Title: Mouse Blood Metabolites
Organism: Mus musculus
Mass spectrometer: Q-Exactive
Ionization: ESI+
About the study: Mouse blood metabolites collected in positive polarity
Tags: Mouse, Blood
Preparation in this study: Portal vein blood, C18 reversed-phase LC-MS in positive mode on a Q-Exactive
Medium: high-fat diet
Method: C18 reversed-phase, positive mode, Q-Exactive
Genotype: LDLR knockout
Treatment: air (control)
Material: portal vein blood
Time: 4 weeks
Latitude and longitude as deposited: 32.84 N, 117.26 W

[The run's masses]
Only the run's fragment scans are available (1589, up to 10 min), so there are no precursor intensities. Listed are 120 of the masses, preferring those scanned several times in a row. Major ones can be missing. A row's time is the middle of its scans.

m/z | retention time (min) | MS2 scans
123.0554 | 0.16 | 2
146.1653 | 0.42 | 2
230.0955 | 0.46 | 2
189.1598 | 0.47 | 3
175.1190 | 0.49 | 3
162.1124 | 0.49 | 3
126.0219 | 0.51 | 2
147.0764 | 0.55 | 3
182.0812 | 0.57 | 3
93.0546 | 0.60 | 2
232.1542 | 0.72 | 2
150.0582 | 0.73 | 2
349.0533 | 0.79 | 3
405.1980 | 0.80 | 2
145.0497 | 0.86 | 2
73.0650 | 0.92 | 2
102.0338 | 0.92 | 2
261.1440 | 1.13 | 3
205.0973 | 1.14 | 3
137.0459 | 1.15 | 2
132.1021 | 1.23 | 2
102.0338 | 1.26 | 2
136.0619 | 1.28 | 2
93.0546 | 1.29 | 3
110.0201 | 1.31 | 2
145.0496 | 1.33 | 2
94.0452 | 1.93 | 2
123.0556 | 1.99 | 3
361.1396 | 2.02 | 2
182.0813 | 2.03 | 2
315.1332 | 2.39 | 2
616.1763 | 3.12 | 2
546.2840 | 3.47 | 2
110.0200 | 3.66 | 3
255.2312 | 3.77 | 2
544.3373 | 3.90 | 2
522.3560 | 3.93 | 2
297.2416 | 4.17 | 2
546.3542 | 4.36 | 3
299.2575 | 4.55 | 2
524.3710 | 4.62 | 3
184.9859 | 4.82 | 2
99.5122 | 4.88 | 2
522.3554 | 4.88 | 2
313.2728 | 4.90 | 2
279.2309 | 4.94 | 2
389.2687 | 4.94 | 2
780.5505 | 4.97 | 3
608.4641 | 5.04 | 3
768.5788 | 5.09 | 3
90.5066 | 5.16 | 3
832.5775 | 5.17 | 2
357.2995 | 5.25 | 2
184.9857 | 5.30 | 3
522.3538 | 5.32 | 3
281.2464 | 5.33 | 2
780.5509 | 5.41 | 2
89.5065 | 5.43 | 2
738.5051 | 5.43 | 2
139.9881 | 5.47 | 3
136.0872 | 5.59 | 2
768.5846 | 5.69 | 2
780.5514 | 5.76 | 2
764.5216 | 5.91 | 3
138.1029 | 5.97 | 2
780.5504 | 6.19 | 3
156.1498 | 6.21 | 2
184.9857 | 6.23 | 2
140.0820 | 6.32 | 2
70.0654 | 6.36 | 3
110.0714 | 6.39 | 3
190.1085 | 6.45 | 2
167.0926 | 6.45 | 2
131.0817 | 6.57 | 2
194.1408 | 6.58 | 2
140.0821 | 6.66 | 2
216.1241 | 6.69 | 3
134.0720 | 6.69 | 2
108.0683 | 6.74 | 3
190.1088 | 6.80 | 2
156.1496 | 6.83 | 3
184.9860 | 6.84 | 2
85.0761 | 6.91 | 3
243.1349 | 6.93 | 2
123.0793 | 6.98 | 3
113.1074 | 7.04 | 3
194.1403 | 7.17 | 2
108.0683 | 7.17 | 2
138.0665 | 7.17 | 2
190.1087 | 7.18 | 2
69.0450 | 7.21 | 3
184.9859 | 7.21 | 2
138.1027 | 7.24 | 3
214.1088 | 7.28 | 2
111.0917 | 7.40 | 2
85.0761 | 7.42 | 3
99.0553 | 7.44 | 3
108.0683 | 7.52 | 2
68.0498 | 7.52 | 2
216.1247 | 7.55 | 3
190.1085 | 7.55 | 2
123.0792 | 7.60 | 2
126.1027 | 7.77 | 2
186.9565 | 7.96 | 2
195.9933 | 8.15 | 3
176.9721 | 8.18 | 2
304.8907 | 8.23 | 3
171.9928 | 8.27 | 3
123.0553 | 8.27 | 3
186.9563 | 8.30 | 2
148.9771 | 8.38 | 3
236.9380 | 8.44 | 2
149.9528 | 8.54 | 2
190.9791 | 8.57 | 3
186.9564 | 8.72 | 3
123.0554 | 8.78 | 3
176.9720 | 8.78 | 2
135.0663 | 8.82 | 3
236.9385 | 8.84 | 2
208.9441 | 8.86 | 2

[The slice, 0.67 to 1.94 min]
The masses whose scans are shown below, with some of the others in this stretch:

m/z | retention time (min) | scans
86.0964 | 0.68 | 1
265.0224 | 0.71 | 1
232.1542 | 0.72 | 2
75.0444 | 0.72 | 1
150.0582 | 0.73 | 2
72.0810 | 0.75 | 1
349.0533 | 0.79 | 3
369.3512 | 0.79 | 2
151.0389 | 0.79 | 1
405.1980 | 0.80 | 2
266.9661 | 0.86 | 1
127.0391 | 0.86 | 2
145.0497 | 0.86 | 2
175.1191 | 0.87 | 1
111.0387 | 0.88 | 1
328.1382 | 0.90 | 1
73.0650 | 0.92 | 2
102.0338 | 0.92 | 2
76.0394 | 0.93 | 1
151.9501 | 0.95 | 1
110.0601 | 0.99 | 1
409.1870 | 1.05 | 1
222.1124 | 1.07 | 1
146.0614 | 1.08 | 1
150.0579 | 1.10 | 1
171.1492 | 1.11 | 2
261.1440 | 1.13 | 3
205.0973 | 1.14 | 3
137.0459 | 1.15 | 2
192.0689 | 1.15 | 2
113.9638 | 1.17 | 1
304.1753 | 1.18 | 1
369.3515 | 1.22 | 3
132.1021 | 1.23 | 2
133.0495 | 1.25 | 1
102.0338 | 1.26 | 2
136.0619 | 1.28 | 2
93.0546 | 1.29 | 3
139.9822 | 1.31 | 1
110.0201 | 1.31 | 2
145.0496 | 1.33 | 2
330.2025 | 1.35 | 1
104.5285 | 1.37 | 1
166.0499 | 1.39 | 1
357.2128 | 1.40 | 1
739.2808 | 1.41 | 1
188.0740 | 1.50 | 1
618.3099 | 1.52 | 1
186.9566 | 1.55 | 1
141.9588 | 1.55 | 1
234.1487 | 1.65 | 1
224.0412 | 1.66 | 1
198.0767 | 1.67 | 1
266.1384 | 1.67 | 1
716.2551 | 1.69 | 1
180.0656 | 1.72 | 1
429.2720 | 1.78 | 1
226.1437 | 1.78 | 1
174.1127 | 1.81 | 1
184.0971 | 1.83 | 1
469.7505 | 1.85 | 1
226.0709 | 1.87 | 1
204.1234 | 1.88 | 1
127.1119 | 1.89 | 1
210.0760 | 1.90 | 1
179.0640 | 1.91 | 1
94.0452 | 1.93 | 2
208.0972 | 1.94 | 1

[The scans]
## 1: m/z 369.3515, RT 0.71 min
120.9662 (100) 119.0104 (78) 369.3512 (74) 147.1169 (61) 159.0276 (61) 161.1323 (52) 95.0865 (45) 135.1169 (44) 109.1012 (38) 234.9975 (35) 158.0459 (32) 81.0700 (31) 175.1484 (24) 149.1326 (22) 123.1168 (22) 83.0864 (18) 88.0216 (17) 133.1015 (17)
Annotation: The ion is C27H45+. (p = 0.99). Class: Steroids and steroid derivatives.
Possible structures (probability): 0.11 Cholesterol, CC(C)CCCC(C)C1CCC2C3CC=C4CC(O)CCC4(C)C3CCC12C as [M+H-H2O]+ | 0.06 5-beta-cholestan-3-beta,6-beta-diol, CC(C)CCCC(C)C1CCC2C3CC(O)C4CC(O)CCC4(C)C3CCC12C as [M+H-2H2O]+ | 0.06 CC(C)CCCC(C)C1CCC2C3CCC4CC(O)CC(O)C4(C)C3CCC12C as [M+H-2H2O]+ | 0.04 5alpha-Hydroxycholesterol, CC(C)CCCC(C)C1CCC2C3CCC4(O)CC(O)CCC4(C)C3CCC12C as [M+H-2H2O]+ | 0.04 5alpha-cholestane-5,6beta-diol, CC(C)CCCC(C)C1CCC2C3CC(O)C4(O)CCCCC4(C)C3CCC12C as [M+H-2H2O]+ | 0.69 none of these
Assigned peaks: 369.3512 C27H45+ precursor | 175.1484 C13H19+ | 161.1323 C12H17+ | 149.1326 C11H17+ | 147.1169 C11H15+ | 135.1169 C10H15+ | 133.1015 C10H13+ | 123.1168 C9H15+ | 109.1012 C8H13+ | 95.0865 C7H11+ | 83.0864 C6H11+ | 81.0700 C6H9+

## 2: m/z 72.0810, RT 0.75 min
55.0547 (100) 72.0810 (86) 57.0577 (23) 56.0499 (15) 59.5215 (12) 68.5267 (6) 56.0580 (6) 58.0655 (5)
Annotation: Ion C4H10N+, likely [M+H]+ of C4H9N; structure open. (p = 0.86).
Assigned peaks: 72.0810 C4H10N+ precursor | 58.0655 C3H8N+ (CH2 lost) | 56.0499 C3H6N+ (CH4 lost) | 55.0547 C4H7+ (NH3 lost)

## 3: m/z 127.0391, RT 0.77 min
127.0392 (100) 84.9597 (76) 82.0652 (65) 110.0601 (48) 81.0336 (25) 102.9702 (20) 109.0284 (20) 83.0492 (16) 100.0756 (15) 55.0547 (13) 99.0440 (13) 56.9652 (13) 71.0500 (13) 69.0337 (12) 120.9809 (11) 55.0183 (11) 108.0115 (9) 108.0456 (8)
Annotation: Tentative composition C6H7O3+. A better scan would help confirm this.

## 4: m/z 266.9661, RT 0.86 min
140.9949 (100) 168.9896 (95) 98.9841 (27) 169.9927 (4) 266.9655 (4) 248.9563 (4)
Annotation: Likely 2,3-Bisphosphoglyceric acid, O=C(O)C(COP(=O)(O)O)OP(=O)(O)O (C3H8O10P2, [M+H]+). (p = 0.77). Class: Organic phosphonic acids and derivatives.
Possible structures for C3H8O10P2 [M+H]+ (probability): 0.77 2,3-Bisphosphoglyceric acid, O=C(O)C(COP(=O)(O)O)OP(=O)(O)O | 0.09 1,3-Bisphosphoglyceric acid, O=C(OP(=O)(O)O)C(O)COP(=O)(O)O | 0.03 (1,2-dihydroxy-3-oxo-3-phosphonooxypropyl)phosphonic acid, O=C(OP(=O)(O)O)C(O)C(O)P(=O)(O)O | 0.11 none of these
Assigned peaks: 266.9655 C3H9O10P2+ precursor | 248.9563 C3H7O9P2+ (H2O lost) | 168.9896 C3H6O6P+ (H3PO4 lost) | 140.9949 C2H6O5P+ | 98.9841 H4O4P+

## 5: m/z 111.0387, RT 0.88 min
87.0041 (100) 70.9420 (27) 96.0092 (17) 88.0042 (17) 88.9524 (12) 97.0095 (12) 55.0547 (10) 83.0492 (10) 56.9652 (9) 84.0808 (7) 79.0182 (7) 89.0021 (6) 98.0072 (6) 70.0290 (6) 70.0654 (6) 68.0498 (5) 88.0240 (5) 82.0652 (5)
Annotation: Not annotated.

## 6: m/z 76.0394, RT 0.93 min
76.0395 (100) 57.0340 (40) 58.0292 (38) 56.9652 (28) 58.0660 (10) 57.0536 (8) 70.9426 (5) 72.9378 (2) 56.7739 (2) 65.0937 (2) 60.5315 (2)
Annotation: The ion is C2H6NO2+.

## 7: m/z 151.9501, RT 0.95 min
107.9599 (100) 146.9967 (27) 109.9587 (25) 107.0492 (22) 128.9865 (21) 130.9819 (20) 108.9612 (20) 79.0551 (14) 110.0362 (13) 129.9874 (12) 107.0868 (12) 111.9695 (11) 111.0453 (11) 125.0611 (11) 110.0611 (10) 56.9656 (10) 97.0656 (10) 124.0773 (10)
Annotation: Reads as inorganic or metal-containing ion. A better scan would help confirm this. (p = 0.76)

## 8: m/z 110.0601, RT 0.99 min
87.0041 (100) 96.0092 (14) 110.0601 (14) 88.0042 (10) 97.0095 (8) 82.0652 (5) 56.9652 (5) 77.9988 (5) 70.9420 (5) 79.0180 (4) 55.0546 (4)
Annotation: The ion is C6H8NO+. A better scan would help confirm this. Much of the strong signal is not assigned to this ion.

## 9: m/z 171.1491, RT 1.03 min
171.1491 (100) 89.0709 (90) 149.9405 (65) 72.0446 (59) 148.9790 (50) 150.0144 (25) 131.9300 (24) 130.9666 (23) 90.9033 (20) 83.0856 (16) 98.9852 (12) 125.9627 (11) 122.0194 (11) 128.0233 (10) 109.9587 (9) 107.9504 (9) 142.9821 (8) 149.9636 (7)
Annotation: The ion is C9H19N2O+. A better scan would help confirm this.

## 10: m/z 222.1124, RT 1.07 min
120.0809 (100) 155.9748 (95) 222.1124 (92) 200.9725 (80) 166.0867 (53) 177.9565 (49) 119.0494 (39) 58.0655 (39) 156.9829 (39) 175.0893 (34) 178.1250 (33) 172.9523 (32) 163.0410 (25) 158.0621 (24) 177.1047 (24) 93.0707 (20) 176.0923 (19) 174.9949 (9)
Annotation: Ion C12H16NO3+, likely [M+H]+ of C12H15NO3; structure open. Much of the strong signal is not assigned to this ion.

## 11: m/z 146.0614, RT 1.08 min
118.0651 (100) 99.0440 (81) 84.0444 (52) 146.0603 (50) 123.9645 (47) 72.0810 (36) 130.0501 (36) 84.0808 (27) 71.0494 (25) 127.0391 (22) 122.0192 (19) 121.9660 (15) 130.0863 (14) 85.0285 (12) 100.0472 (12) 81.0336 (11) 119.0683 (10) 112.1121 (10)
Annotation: Small ions: 118.0651 C8H8N+, 84.0808 C5H10N+, 72.0810 C4H10N+.

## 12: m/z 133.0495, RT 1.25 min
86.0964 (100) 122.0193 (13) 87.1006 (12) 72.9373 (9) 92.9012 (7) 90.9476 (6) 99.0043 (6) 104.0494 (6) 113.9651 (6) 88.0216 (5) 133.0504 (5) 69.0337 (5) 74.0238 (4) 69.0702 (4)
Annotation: Unassigned.

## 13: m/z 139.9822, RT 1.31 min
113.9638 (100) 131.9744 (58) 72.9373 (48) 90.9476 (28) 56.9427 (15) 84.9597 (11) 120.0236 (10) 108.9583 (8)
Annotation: Reads as inorganic or metal-containing ion. (p = 0.80)

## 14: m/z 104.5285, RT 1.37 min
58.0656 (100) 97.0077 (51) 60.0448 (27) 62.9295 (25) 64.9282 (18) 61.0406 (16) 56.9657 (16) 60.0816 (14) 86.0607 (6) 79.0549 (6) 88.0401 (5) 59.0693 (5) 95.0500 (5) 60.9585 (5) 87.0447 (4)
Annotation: No confident match or formula.

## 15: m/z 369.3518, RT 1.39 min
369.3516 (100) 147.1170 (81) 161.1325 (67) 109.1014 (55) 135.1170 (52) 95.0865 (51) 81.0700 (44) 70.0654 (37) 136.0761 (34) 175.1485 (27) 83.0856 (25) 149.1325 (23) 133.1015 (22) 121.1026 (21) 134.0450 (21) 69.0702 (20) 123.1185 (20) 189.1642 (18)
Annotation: Small ions: 161.1325 C12H17+, 149.1325 C11H17+, 147.1170 C11H15+, 136.0761 C8H10NO+, 135.1170 C10H15+, 133.1015 C10H13+, 109.1014 C8H13+, 95.0865 C7H11+, 83.0856 C6H11+, 81.0700 C6H9+, 70.0654 C4H8N+, 69.0702 C5H9+.

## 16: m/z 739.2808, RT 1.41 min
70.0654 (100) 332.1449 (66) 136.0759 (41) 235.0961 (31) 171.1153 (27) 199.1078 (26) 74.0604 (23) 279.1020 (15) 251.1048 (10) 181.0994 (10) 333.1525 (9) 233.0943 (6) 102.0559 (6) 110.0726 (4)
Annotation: Small ions: 102.0559 C4H8NO2+, 74.0604 C3H8NO+, 70.0654 C4H8N+.

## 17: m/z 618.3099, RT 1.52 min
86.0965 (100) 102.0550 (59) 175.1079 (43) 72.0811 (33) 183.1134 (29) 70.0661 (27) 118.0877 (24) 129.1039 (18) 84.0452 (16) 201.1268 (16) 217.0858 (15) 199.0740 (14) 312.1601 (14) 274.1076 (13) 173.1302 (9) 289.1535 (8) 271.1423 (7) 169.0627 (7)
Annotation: Ion C25H44N7O11+, likely [M+H]+ of C25H43N7O11; structure open. (p = 0.73).
Assigned peaks: 312.1601 C19H22NO3+ | 217.0858 C13H13O3+ | 201.1268 C14H17O+ | 183.1134 C9H15N2O2+ | 175.1079 C7H15N2O3+ | 102.0550 C4H8NO2+ | 86.0965 C5H12N+ | 84.0452 C4H6NO+ | 72.0811 C4H10N+ | 70.0661 C4H8N+

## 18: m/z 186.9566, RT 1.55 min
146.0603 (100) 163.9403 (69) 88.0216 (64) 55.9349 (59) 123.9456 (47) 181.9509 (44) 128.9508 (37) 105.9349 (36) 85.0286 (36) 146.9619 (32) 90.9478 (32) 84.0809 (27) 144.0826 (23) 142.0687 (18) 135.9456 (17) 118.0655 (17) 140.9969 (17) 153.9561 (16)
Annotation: Likely iron adduct ion: FeC4H5NO4+. (p = 0.97)

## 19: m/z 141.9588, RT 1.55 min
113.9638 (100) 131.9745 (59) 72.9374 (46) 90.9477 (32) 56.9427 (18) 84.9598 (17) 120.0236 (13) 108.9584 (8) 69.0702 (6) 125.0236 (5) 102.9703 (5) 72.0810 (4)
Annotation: Reads as inorganic or metal-containing ion. (p = 0.80)

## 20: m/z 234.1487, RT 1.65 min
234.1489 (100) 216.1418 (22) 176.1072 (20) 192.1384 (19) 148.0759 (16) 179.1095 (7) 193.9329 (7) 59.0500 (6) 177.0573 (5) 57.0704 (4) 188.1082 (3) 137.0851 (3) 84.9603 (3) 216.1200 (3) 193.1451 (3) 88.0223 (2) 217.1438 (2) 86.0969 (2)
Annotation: The ion is C14H20NO2+. (p = 0.98).
Assigned peaks: 234.1489 C14H20NO2+ precursor | 193.1451 C12H19NO+• | 192.1384 C12H18NO+ (C2H2O lost) | 188.1082 C12H14NO+ (C2H6O lost) | 176.1072 C11H14NO+ (C3H6O lost) | 148.0759 C9H10NO+ (C5H10O lost) | 86.0969 C5H12N+ | 59.0500 C3H7O+ | 57.0704 C4H9+

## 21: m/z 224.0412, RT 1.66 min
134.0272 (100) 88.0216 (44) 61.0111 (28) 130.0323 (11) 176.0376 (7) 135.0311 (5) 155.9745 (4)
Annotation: Ion C7H14NO3S2+, likely [M+H]+ of C7H13NO3S2; structure open. (p = 0.85). Class: Carboxylic acids and derivatives.
Possible structures for C7H13NO3S2 [M+H]+ (probability): 0.45 2-acetamido-3-(methylsulfanylmethylsulfanyl)propanoic acid, CSCSCC(NC(C)=O)C(=O)O | 0.55 none of these
Assigned peaks: 176.0376 C6H10NO3S+ (CH4S lost) | 134.0272 C4H8NO2S+ (C3H6OS lost) | 130.0323 C5H8NOS+ (C2H6O2S lost) | 88.0216 C3H6NS+ | 61.0111 C2H5S+

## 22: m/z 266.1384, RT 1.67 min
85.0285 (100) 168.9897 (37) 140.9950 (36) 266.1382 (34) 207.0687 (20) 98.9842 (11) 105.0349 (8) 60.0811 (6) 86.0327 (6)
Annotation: The ion is C14H20NO4+.

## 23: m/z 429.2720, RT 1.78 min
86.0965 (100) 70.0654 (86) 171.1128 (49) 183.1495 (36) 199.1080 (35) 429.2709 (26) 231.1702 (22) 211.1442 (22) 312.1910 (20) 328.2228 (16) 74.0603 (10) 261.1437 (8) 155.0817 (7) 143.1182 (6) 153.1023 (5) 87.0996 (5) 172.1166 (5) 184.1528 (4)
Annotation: Ion C20H37N4O6+, likely [M+H]+ of C20H36N4O6; structure open. (p = 0.89).
Possible structures for C20H36N4O6 [M+H]+ (probability): 0.08 CC(C)CC(NC(=O)C1CCCN1C(=O)C(N)C(C)O)C(=O)NC(C(=O)O)C(C)C (in silico) | 0.03 CCC(C)C(NC(=O)C1CCCN1C(=O)C(N)C(C)O)C(=O)NC(C(=O)O)C(C)C (in silico) | 0.89 none of these
Assigned peaks: 429.2709 C20H37N4O6+ precursor | 328.2228 C16H30N3O4+ | 312.1910 C15H26N3O4+ | 261.1437 C11H21N2O5+ | 231.1702 C11H23N2O3+ | 211.1442 C11H19N2O2+ | 199.1080 C9H15N2O3+ | 183.1495 C10H19N2O+ | 171.1128 C8H15N2O2+ | 155.0817 C7H11N2O2+ | 153.1023 C8H13N2O+ | 143.1182 C7H15N2O+ | 86.0965 C5H12N+ | 74.0603 C3H8NO+ | 70.0654 C4H8N+

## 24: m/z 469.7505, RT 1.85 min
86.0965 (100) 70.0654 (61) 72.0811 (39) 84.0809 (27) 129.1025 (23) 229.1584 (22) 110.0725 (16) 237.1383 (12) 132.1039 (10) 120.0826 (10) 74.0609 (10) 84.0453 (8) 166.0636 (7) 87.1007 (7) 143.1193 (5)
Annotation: Small ions: 86.0965 C5H12N+, 84.0809 C5H10N+, 84.0453 C4H6NO+, 74.0609 C3H8NO+, 72.0811 C4H10N+, 70.0654 C4H8N+.

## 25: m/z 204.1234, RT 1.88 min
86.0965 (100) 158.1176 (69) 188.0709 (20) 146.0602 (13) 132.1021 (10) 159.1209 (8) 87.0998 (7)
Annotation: The ion is C9H18NO4+. A better scan would help confirm this. (p = 0.97).
Assigned peaks: 158.1176 C8H16NO2+ (CH2O2 lost) | 132.1021 C6H14NO2+ (C3H4O2 lost) | 86.0965 C5H12N+

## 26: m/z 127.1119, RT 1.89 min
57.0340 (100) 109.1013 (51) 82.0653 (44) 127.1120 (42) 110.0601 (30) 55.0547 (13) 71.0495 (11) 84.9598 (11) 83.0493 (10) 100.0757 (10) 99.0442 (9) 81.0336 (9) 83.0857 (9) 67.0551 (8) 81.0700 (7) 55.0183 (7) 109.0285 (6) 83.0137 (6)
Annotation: Ion C8H15O+, likely [M+H]+ of C8H14O; structure open. (p = 0.73).
Possible structures for C8H14O [M+H]+ (probability): 0.47 octenal, CCCCCC=CC=O | 0.05 Oct-1-en-3-one, C=CC(=O)CCCCC | 0.04 5-methylhept-2-enal, CCC(C)CC=CC=O | 0.03 4-ethylhex-2-enal, CCC(C=CC=O)CC | 0.41 none of these
Assigned peaks: 127.1120 C8H15O+ precursor | 109.1013 C8H13+ (H2O lost) | 83.0857 C6H11+ (C2H4O lost) | 83.0493 C5H7O+ (C3H8 lost) | 81.0700 C6H9+ (C2H6O lost) | 71.0495 C4H7O+ (C4H8 lost) | 67.0551 C5H7+ (C3H8O lost) | 57.0340 C3H5O+ (C5H10 lost) | 55.0547 C4H7+ (C4H8O lost) | 55.0183 C3H3O+ (C5H12 lost)

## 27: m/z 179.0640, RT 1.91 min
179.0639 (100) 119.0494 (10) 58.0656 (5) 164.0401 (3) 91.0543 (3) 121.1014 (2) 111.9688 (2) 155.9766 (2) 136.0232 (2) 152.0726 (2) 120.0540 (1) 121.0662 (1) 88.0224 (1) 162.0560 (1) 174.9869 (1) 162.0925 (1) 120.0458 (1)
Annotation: Small ions: 91.0543 C7H7+.

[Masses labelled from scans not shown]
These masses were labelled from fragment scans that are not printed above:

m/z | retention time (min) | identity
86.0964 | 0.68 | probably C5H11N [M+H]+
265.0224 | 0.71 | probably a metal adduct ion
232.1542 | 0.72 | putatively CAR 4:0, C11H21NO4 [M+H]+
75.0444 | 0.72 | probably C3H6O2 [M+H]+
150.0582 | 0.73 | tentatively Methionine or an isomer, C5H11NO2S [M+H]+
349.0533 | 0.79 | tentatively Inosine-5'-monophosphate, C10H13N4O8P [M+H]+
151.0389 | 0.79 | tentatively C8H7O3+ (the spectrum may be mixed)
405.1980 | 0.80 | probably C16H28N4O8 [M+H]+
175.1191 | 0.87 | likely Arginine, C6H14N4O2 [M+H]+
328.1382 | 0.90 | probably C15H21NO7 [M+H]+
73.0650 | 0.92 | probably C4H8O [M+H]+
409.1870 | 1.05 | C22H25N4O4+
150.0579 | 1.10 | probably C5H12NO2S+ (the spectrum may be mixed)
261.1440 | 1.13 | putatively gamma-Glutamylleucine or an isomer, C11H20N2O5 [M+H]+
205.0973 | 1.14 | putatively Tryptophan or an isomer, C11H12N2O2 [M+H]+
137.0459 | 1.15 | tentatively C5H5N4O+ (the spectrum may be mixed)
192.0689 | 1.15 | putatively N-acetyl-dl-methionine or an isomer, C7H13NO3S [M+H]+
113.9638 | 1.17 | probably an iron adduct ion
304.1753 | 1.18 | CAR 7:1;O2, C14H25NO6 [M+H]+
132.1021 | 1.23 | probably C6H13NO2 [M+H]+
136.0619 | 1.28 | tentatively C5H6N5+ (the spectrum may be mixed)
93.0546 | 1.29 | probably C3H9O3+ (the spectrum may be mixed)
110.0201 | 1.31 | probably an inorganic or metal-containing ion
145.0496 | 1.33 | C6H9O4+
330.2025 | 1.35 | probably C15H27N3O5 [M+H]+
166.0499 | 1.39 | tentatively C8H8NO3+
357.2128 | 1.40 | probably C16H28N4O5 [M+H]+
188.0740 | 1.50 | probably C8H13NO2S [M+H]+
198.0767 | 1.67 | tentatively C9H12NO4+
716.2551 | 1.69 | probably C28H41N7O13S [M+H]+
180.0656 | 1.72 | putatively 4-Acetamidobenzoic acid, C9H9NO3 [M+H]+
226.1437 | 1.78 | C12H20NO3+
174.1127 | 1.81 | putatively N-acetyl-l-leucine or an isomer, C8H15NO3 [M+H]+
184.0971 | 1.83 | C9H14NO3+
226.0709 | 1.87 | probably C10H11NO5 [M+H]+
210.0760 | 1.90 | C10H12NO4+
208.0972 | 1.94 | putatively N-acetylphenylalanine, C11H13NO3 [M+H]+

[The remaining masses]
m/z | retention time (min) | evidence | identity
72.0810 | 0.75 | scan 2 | probably C4H9N [M+H]+
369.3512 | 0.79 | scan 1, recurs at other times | C27H45+ (perhaps background, or a peak's tail)
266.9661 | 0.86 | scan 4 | likely 2,3-Bisphosphoglyceric acid, C3H8O10P2 [M+H]+
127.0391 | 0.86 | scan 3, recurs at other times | tentatively C6H7O3+ (perhaps background, or a peak's tail)
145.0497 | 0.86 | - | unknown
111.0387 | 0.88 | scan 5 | unknown
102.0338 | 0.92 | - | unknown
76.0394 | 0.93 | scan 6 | probably C2H6NO2+
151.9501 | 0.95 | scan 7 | probably an inorganic or metal-containing ion
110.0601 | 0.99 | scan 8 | probably C6H8NO+ (the spectrum may be mixed)
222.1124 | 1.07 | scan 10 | probably C12H15NO3 [M+H]+ (the spectrum may be mixed)
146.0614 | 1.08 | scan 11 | unknown
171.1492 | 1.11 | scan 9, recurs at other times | probably C9H19N2O+ (perhaps background, or a peak's tail)
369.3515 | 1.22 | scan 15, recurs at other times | unknown (perhaps background, or a peak's tail)
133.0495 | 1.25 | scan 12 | unknown
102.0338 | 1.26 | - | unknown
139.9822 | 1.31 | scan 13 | probably an inorganic or metal-containing ion
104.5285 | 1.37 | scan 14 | unknown
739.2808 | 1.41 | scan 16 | unknown
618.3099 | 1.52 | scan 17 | probably C25H43N7O11 [M+H]+
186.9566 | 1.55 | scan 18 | probably an iron adduct ion
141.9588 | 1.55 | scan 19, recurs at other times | probably an inorganic or metal-containing ion (perhaps background, or a peak's tail)
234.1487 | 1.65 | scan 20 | C14H20NO2+
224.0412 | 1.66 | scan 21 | probably C7H13NO3S2 [M+H]+
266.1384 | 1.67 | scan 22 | probably C14H20NO4+
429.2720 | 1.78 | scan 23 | probably C20H36N4O6 [M+H]+
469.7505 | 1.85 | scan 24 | unknown
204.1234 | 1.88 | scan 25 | probably C9H18NO4+
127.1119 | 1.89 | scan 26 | probably C8H14O [M+H]+
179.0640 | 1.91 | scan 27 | unknown
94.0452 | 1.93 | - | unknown